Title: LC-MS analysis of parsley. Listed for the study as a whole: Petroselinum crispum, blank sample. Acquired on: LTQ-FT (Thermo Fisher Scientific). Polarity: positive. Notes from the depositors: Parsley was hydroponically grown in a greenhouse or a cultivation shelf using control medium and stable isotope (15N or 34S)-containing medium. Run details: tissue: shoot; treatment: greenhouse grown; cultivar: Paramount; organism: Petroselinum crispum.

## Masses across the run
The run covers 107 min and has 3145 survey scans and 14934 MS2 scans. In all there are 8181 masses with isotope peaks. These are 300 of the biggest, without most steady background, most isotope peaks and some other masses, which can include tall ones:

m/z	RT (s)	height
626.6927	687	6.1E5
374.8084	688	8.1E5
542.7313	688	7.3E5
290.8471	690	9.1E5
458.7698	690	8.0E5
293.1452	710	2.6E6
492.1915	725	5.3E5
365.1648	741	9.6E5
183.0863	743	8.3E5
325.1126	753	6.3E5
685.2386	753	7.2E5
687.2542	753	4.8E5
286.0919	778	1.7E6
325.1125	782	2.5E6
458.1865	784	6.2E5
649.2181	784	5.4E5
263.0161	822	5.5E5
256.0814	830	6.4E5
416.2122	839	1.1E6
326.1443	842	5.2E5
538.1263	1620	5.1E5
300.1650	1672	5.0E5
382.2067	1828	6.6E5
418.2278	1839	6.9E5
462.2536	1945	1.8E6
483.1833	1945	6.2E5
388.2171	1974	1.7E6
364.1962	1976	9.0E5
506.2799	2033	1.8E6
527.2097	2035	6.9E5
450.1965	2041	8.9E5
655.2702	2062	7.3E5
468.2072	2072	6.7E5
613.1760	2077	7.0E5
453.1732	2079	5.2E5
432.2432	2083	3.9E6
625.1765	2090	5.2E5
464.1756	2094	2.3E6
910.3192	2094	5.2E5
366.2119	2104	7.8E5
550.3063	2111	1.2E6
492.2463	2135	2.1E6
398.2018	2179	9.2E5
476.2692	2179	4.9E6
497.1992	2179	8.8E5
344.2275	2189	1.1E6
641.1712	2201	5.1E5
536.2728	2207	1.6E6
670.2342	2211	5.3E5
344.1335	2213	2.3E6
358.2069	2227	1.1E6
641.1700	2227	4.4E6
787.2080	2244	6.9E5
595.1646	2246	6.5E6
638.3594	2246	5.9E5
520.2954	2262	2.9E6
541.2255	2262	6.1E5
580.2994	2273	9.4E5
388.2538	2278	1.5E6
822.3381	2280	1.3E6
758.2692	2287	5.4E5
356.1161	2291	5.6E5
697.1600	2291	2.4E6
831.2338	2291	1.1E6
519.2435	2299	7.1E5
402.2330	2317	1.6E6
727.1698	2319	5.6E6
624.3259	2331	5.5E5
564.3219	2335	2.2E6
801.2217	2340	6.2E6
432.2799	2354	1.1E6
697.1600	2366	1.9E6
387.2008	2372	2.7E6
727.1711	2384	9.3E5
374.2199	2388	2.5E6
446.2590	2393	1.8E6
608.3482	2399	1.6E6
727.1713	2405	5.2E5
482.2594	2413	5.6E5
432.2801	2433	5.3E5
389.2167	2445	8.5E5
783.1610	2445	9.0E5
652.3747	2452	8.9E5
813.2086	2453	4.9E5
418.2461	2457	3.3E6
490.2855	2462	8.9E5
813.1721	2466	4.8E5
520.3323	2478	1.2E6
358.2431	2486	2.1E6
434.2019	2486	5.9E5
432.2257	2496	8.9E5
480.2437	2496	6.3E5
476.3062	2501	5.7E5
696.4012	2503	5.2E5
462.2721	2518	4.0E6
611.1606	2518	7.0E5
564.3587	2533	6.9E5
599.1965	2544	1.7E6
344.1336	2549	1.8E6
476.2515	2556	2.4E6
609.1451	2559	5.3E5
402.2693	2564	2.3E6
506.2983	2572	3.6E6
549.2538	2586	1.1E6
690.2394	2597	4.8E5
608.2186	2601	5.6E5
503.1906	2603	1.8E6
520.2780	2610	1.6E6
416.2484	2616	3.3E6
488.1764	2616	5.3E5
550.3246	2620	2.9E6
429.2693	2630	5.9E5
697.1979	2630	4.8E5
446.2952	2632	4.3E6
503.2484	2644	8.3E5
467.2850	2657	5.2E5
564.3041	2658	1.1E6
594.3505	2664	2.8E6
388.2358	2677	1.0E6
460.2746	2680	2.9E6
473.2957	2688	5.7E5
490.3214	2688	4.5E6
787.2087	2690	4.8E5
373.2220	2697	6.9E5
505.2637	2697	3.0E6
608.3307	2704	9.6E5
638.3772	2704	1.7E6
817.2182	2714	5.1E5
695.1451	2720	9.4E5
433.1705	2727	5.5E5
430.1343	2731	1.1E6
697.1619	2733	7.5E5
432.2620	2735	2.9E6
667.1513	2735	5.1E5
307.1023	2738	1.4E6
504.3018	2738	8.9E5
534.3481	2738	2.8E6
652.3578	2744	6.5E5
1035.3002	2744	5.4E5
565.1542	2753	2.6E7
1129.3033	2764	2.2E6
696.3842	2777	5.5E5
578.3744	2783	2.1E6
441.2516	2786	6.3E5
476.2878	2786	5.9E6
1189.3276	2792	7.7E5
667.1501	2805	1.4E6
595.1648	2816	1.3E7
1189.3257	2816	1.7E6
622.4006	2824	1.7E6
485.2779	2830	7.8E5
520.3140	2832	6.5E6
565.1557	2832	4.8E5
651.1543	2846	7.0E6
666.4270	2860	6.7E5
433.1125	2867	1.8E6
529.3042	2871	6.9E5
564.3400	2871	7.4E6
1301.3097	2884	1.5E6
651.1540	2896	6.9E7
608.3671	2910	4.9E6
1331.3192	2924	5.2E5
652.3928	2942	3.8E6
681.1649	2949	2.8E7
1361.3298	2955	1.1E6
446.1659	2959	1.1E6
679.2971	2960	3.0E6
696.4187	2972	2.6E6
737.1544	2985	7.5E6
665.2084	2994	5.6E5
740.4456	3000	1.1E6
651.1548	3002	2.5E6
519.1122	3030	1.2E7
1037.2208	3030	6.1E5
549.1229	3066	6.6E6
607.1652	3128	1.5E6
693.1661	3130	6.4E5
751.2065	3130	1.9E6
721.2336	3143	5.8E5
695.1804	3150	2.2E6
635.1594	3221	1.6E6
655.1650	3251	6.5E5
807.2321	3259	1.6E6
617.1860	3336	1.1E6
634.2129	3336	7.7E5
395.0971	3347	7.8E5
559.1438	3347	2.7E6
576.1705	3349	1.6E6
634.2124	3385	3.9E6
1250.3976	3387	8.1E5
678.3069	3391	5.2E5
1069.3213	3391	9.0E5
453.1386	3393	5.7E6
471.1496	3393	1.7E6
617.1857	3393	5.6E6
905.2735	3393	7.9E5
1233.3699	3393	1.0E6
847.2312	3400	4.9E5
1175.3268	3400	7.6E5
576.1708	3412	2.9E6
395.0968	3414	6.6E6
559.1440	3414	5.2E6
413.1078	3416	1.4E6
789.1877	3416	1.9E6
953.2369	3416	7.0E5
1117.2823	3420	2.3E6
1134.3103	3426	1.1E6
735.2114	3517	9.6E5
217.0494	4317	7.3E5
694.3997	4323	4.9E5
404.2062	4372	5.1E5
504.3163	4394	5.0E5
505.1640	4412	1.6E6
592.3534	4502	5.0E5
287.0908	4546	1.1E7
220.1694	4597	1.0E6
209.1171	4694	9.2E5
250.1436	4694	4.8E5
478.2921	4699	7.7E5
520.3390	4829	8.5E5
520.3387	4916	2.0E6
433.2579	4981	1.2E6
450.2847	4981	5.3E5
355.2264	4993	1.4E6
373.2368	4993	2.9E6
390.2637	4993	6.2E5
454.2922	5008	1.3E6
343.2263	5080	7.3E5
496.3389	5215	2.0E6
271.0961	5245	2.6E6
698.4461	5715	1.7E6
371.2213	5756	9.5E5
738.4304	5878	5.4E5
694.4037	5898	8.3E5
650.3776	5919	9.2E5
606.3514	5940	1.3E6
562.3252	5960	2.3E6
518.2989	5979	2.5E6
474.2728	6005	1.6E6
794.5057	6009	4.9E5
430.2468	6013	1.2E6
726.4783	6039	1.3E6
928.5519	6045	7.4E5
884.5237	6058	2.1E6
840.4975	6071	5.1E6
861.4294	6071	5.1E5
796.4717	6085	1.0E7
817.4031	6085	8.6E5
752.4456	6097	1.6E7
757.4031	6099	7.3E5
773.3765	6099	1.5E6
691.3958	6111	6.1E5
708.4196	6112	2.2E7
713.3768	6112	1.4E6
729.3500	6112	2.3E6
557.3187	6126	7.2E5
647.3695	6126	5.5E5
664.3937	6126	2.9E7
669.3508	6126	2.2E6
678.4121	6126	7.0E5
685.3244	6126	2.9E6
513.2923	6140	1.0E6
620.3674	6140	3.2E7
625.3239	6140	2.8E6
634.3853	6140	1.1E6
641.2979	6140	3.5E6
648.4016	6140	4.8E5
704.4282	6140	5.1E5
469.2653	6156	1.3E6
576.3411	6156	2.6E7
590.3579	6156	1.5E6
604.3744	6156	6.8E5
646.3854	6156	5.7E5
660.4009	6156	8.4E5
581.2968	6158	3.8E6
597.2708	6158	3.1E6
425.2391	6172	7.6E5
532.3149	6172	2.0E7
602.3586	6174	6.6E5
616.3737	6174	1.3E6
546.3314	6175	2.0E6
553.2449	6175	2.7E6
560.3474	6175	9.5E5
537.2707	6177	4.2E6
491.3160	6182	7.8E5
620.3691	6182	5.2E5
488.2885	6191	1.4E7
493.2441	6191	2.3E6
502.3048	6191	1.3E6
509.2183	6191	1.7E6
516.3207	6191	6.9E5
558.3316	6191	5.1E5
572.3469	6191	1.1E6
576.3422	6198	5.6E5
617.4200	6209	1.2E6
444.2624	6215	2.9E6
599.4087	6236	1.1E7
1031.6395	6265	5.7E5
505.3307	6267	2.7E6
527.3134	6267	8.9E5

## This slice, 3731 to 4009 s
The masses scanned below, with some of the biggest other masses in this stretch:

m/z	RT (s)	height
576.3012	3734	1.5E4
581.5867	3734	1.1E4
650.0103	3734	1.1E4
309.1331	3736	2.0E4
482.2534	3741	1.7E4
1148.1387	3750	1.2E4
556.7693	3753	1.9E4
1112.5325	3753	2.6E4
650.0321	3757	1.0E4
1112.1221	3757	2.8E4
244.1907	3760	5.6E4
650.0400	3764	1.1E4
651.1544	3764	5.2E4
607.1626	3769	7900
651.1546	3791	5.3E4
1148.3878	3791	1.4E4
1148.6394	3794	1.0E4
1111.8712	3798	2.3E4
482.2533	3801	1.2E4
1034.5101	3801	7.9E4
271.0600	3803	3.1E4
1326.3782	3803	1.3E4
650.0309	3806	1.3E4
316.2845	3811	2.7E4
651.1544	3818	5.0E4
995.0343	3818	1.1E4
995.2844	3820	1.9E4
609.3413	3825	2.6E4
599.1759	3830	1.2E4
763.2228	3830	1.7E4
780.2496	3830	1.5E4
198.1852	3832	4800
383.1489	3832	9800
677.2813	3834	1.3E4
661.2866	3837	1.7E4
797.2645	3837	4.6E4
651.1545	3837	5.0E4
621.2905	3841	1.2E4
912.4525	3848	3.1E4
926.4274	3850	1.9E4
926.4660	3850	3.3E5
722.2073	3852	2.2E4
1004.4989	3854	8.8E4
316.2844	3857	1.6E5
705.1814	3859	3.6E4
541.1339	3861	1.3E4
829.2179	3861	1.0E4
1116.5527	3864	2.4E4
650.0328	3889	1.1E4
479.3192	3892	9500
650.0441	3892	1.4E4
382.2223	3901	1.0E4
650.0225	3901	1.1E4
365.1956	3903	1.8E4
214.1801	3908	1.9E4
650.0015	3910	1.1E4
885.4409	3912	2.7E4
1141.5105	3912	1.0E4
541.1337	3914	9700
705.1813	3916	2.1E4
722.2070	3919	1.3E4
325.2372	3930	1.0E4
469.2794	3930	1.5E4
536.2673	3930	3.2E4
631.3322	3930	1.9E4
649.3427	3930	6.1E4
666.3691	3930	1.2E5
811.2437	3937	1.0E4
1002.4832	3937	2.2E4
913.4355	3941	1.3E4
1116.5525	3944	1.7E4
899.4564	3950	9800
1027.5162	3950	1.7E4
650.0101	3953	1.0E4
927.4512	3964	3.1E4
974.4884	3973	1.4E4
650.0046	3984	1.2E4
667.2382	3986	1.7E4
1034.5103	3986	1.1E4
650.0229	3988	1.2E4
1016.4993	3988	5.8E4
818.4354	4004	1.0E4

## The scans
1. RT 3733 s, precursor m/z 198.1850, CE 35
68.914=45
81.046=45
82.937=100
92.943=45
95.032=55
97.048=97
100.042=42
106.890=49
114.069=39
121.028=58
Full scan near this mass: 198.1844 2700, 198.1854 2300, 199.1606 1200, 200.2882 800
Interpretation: Ion formula probably C12H24NO+. Much of the strong signal is not assigned to this ion.

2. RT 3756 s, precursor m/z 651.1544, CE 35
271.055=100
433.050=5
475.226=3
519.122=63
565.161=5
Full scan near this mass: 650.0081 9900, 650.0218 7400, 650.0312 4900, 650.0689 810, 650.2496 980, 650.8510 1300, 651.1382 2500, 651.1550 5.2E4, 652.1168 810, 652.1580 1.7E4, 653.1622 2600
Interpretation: The ion is C29H31O17+. A better scan would help confirm this. (p = 0.98)

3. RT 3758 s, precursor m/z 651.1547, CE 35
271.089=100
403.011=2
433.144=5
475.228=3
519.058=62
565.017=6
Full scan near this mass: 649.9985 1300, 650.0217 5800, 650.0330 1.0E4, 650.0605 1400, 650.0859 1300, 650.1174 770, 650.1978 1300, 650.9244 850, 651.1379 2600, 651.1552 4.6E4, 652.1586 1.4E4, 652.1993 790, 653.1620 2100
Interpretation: The ion is C29H31O17+. A better scan would help confirm this. Much of the strong signal is not assigned to this ion.

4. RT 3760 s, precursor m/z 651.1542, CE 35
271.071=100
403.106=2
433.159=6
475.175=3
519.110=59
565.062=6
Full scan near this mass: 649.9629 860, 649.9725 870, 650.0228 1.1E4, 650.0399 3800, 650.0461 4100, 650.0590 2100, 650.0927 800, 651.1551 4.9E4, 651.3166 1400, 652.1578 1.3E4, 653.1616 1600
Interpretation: The ion is C29H31O17+. A better scan would help confirm this. Much of the strong signal is not assigned to this ion.

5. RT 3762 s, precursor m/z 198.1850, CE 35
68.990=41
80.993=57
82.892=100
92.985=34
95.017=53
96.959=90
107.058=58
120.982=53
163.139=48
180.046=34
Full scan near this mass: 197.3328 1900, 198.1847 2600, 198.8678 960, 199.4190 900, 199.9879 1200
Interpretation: Ion formula probably C12H24NO+. Much of the strong signal is not assigned to this ion.

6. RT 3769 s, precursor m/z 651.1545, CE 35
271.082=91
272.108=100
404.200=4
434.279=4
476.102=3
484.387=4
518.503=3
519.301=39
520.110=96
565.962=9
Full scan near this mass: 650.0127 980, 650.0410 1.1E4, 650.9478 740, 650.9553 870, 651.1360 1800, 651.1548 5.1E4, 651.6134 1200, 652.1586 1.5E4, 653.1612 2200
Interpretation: The ion is C29H31O17+. A better scan would help confirm this.

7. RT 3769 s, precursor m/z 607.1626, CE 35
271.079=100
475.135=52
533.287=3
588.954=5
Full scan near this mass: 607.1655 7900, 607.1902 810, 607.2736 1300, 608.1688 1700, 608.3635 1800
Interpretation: Tentative formulas, best first: C26H32NaO15+ 0.70. The first would be C26H32O15 as [M+Na]+. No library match.

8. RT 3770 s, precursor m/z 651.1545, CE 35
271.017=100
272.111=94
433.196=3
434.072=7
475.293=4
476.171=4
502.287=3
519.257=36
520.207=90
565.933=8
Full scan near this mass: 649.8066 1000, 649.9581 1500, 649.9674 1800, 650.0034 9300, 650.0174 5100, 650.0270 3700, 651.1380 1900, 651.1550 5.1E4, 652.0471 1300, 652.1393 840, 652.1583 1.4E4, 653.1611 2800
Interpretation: The ion is C29H31O17+. A better scan would help confirm this. Much of the strong signal is not assigned to this ion.

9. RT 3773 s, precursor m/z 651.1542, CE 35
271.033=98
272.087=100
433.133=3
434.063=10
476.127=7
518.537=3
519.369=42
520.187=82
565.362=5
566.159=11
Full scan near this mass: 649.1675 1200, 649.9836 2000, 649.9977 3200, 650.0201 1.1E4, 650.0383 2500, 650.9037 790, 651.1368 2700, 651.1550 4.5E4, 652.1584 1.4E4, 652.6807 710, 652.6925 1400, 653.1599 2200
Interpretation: The ion is C29H31O17+. A better scan would help confirm this. Much of the strong signal is not assigned to this ion.

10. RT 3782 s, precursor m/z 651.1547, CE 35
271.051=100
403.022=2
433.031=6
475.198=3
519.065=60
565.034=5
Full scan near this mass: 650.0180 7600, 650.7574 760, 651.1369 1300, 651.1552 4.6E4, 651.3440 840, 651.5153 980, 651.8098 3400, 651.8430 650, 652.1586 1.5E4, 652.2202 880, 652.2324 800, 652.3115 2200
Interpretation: Tentative formulas, best first: C33H33O10P2+ 0.33. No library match.

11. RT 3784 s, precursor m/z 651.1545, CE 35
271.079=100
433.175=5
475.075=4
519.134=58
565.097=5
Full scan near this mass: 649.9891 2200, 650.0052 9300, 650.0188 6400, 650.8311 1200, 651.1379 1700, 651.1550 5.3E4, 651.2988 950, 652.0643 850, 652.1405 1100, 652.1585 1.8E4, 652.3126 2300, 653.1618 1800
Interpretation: Tentative formulas, best first: C23H32N4O16P+ 0.10. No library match.

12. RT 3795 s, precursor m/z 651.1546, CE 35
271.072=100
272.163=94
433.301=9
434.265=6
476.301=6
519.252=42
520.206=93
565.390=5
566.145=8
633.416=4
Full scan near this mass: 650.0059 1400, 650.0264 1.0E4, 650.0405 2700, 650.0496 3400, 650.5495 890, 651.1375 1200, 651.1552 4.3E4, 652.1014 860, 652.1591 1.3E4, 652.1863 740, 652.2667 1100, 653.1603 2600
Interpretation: The ion is C29H31O17+. A better scan would help confirm this. Much of the strong signal is not assigned to this ion.

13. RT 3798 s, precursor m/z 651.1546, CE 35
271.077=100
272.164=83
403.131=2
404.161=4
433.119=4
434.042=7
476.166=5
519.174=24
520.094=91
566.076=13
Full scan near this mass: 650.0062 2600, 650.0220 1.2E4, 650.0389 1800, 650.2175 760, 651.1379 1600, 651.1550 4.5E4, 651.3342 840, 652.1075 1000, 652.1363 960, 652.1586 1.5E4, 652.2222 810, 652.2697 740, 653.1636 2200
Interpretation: The ion is C29H31O17+. A better scan would help confirm this.

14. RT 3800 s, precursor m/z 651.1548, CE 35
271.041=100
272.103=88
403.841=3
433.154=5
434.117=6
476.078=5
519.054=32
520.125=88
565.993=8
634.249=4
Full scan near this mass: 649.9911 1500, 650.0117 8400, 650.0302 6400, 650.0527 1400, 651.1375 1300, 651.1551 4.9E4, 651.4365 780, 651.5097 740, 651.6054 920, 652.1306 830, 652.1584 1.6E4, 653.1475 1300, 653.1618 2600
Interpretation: The ion is C29H31O17+. A better scan would help confirm this.

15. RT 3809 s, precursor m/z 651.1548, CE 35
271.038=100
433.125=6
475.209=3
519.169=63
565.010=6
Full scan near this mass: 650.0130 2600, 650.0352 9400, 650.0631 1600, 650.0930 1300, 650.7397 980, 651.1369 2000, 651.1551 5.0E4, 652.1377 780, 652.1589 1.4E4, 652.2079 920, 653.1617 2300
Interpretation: The ion is C29H31O17+. A better scan would help confirm this. (p = 0.98)

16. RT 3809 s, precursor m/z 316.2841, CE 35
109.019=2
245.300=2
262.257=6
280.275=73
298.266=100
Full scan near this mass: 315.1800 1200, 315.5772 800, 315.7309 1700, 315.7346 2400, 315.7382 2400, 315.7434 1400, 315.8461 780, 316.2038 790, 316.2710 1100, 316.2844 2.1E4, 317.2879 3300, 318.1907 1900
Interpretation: Ion formula probably C18H38NO3+. A better scan would help confirm this. Much of the strong signal is not assigned to this ion.

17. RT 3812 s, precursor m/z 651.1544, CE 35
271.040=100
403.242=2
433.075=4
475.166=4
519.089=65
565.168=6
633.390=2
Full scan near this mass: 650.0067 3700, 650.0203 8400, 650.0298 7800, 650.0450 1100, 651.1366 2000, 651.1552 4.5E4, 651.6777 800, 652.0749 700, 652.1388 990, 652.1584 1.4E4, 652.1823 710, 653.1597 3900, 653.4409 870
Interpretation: The ion is C29H31O17+. A better scan would help confirm this. (p = 0.98)

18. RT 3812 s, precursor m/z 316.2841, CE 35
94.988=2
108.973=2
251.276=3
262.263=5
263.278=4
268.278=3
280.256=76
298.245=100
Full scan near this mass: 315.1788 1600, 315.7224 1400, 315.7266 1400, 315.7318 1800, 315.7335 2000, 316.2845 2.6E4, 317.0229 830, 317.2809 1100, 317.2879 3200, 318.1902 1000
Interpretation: Ion formula probably C18H38NO3+. A better scan would help confirm this. Much of the strong signal is not assigned to this ion.

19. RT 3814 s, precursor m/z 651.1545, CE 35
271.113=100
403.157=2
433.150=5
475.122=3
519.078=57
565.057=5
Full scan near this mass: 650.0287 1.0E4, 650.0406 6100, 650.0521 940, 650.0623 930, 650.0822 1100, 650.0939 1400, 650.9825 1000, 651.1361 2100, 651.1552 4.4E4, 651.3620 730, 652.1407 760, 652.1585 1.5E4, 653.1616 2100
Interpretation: The ion is C29H31O17+. A better scan would help confirm this. (p = 0.95).
Fragment ions:
519.078 C23H19O14+
433.150 C22H25O9+
271.113 C20H15O+

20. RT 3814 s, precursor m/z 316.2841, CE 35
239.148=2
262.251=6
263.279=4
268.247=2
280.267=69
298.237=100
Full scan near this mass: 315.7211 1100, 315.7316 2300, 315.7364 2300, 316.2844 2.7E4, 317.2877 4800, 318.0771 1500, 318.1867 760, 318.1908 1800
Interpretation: Ion formula probably C18H38NO3+. Much of the strong signal is not assigned to this ion.

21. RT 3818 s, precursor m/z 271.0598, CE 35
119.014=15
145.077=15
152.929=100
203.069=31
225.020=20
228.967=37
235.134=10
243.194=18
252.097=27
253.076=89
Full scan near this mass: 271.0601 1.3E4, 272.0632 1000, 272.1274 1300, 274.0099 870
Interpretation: The ion is C15H11O5+. A better scan would help confirm this.

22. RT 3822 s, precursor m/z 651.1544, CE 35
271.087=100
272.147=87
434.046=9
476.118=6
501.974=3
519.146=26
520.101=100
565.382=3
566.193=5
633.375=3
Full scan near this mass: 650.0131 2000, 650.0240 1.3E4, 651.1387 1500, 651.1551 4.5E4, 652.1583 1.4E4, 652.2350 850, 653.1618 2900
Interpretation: The ion is C29H31O17+. A better scan would help confirm this. Much of the strong signal is not assigned to this ion.

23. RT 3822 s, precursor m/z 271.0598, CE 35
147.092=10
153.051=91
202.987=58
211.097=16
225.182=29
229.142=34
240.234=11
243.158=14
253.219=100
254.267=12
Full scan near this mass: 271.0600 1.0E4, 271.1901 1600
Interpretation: The ion is C15H11O5+. A better scan would help confirm this. Much of the strong signal is not assigned to this ion.

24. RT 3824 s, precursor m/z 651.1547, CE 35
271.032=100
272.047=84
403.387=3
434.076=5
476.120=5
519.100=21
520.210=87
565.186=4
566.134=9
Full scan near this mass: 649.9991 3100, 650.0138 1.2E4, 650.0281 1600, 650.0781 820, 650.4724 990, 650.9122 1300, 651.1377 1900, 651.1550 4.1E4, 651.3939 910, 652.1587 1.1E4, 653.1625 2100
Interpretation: The ion is C29H31O17+. A better scan would help confirm this.

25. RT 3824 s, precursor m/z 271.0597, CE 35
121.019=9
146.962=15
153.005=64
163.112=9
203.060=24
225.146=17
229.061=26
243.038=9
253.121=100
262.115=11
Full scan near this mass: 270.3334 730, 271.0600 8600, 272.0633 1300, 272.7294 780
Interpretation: The ion is C15H11O5+. A better scan would help confirm this. Much of the strong signal is not assigned to this ion.

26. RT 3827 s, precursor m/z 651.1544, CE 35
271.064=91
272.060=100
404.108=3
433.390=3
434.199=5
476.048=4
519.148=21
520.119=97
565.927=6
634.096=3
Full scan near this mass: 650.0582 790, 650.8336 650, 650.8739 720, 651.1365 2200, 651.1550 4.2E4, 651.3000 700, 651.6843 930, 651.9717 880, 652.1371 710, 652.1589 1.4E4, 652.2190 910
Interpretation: The ion is C29H31O17+. A better scan would help confirm this.

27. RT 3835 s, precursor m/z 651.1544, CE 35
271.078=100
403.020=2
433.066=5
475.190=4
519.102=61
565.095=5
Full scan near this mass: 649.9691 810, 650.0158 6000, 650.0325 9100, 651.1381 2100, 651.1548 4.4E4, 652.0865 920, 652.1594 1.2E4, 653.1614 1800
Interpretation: The ion is C29H31O17+. A better scan would help confirm this. Much of the strong signal is not assigned to this ion.

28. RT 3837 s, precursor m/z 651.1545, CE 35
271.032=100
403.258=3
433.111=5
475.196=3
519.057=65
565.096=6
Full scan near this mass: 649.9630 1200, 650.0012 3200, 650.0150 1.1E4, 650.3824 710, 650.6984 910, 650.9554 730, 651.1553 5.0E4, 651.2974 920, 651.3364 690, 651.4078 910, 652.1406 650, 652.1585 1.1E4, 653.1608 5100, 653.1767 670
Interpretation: The ion is C29H31O17+. A better scan would help confirm this.

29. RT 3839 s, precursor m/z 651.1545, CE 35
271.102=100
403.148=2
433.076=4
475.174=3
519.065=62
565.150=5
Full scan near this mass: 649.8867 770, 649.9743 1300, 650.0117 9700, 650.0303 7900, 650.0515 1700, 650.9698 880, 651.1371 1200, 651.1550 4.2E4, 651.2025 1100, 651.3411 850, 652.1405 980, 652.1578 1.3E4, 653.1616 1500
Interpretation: Ion C29H31O17+, likely [M+H]+ of C29H30O17; structure open. A better scan would help confirm this. (p = 0.77).
Fragment ions:
433.076 C20H17O11+
271.102 C9H19O9+

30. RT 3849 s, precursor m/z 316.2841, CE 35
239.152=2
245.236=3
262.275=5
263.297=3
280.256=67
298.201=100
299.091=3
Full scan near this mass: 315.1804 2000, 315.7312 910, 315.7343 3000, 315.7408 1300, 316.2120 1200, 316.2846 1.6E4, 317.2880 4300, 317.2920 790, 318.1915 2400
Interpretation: Ion formula probably C18H38NO3+. A better scan would help confirm this. Much of the strong signal is not assigned to this ion.

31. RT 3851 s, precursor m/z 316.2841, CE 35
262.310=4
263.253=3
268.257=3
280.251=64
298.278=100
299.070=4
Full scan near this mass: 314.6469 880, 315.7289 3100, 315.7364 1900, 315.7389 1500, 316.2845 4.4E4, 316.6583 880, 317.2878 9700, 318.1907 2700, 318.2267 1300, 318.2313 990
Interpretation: Ion formula probably C18H38NO3+. A better scan would help confirm this.

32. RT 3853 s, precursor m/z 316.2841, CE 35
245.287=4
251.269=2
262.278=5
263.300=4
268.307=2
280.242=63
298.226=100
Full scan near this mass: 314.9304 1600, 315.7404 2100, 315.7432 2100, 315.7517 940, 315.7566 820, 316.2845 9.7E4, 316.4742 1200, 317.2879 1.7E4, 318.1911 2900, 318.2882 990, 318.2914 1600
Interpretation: Ion formula probably C18H38NO3+. A better scan would help confirm this. Much of the strong signal is not assigned to this ion.

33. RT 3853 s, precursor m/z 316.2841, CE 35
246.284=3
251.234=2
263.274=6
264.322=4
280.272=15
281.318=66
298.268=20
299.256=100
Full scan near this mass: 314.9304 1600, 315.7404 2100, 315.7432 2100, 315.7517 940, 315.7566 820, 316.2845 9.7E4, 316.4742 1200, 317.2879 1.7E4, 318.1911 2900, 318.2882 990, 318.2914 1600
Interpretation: Ion formula probably C18H38NO3+. Much of the strong signal is not assigned to this ion.

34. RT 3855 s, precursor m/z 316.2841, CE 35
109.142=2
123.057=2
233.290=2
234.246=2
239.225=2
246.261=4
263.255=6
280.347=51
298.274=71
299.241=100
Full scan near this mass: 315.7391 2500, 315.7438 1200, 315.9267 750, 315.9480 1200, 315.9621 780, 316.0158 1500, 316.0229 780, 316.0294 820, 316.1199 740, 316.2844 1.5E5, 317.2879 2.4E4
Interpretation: Ion formula probably C18H38NO3+. Much of the strong signal is not assigned to this ion.

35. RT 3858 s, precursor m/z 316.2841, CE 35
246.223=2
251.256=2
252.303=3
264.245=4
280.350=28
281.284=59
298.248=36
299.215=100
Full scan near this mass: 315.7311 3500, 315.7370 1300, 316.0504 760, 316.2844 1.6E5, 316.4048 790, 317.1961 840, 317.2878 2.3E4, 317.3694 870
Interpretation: Ion formula probably C18H38NO3+. Much of the strong signal is not assigned to this ion.

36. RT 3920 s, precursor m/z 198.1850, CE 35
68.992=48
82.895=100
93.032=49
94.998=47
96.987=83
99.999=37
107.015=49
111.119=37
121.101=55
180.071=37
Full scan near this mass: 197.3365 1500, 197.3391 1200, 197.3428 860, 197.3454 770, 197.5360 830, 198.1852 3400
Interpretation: Formula: undetermined. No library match.

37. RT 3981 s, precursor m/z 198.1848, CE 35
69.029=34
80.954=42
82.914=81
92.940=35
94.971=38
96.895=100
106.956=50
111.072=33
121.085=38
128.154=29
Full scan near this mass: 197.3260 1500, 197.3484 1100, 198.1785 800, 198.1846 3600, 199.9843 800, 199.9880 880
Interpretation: Ion formula probably C12H24NO+. Much of the strong signal is not assigned to this ion.

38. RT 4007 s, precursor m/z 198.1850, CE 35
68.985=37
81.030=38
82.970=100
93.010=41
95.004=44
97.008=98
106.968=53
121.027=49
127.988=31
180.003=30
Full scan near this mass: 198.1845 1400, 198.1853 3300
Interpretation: Ion formula probably C12H24NO+. Much of the strong signal is not assigned to this ion.

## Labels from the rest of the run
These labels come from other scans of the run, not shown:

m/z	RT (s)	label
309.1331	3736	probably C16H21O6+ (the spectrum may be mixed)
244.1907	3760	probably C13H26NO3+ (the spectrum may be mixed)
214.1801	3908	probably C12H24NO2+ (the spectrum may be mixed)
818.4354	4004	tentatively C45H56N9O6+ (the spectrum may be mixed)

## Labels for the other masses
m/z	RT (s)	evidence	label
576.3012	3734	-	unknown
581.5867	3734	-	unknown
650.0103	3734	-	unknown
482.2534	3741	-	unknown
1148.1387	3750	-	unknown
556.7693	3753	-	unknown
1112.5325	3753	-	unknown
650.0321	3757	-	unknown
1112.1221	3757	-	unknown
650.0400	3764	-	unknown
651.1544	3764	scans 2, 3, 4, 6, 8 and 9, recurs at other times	probably C29H31O17+ (perhaps background, or a peak's tail)
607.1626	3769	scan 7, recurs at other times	unknown (perhaps background, or a peak's tail)
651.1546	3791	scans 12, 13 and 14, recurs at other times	probably C29H31O17+ (the spectrum may be mixed) (perhaps background, or a peak's tail)
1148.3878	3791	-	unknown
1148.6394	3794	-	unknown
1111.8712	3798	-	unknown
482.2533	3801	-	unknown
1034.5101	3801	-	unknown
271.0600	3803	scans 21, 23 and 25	probably C15H11O5+
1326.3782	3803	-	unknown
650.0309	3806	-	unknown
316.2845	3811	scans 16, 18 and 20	tentatively C18H38NO3+ (the spectrum may be mixed)
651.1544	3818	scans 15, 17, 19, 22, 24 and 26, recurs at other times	probably C29H31O17+ (perhaps background, or a peak's tail)
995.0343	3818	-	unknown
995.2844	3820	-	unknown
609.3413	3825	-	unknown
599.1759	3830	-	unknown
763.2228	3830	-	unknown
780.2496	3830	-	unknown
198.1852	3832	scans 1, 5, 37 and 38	tentatively C12H24NO+ (the spectrum may be mixed)
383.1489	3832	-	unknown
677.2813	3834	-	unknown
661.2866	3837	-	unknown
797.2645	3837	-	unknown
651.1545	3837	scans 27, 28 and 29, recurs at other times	probably C29H30O17 [M+H]+ (perhaps background, or a peak's tail)
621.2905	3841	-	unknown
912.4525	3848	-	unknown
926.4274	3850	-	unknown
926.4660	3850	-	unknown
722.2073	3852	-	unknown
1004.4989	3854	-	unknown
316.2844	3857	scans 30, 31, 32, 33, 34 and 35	tentatively C18H38NO3+ (the spectrum may be mixed)
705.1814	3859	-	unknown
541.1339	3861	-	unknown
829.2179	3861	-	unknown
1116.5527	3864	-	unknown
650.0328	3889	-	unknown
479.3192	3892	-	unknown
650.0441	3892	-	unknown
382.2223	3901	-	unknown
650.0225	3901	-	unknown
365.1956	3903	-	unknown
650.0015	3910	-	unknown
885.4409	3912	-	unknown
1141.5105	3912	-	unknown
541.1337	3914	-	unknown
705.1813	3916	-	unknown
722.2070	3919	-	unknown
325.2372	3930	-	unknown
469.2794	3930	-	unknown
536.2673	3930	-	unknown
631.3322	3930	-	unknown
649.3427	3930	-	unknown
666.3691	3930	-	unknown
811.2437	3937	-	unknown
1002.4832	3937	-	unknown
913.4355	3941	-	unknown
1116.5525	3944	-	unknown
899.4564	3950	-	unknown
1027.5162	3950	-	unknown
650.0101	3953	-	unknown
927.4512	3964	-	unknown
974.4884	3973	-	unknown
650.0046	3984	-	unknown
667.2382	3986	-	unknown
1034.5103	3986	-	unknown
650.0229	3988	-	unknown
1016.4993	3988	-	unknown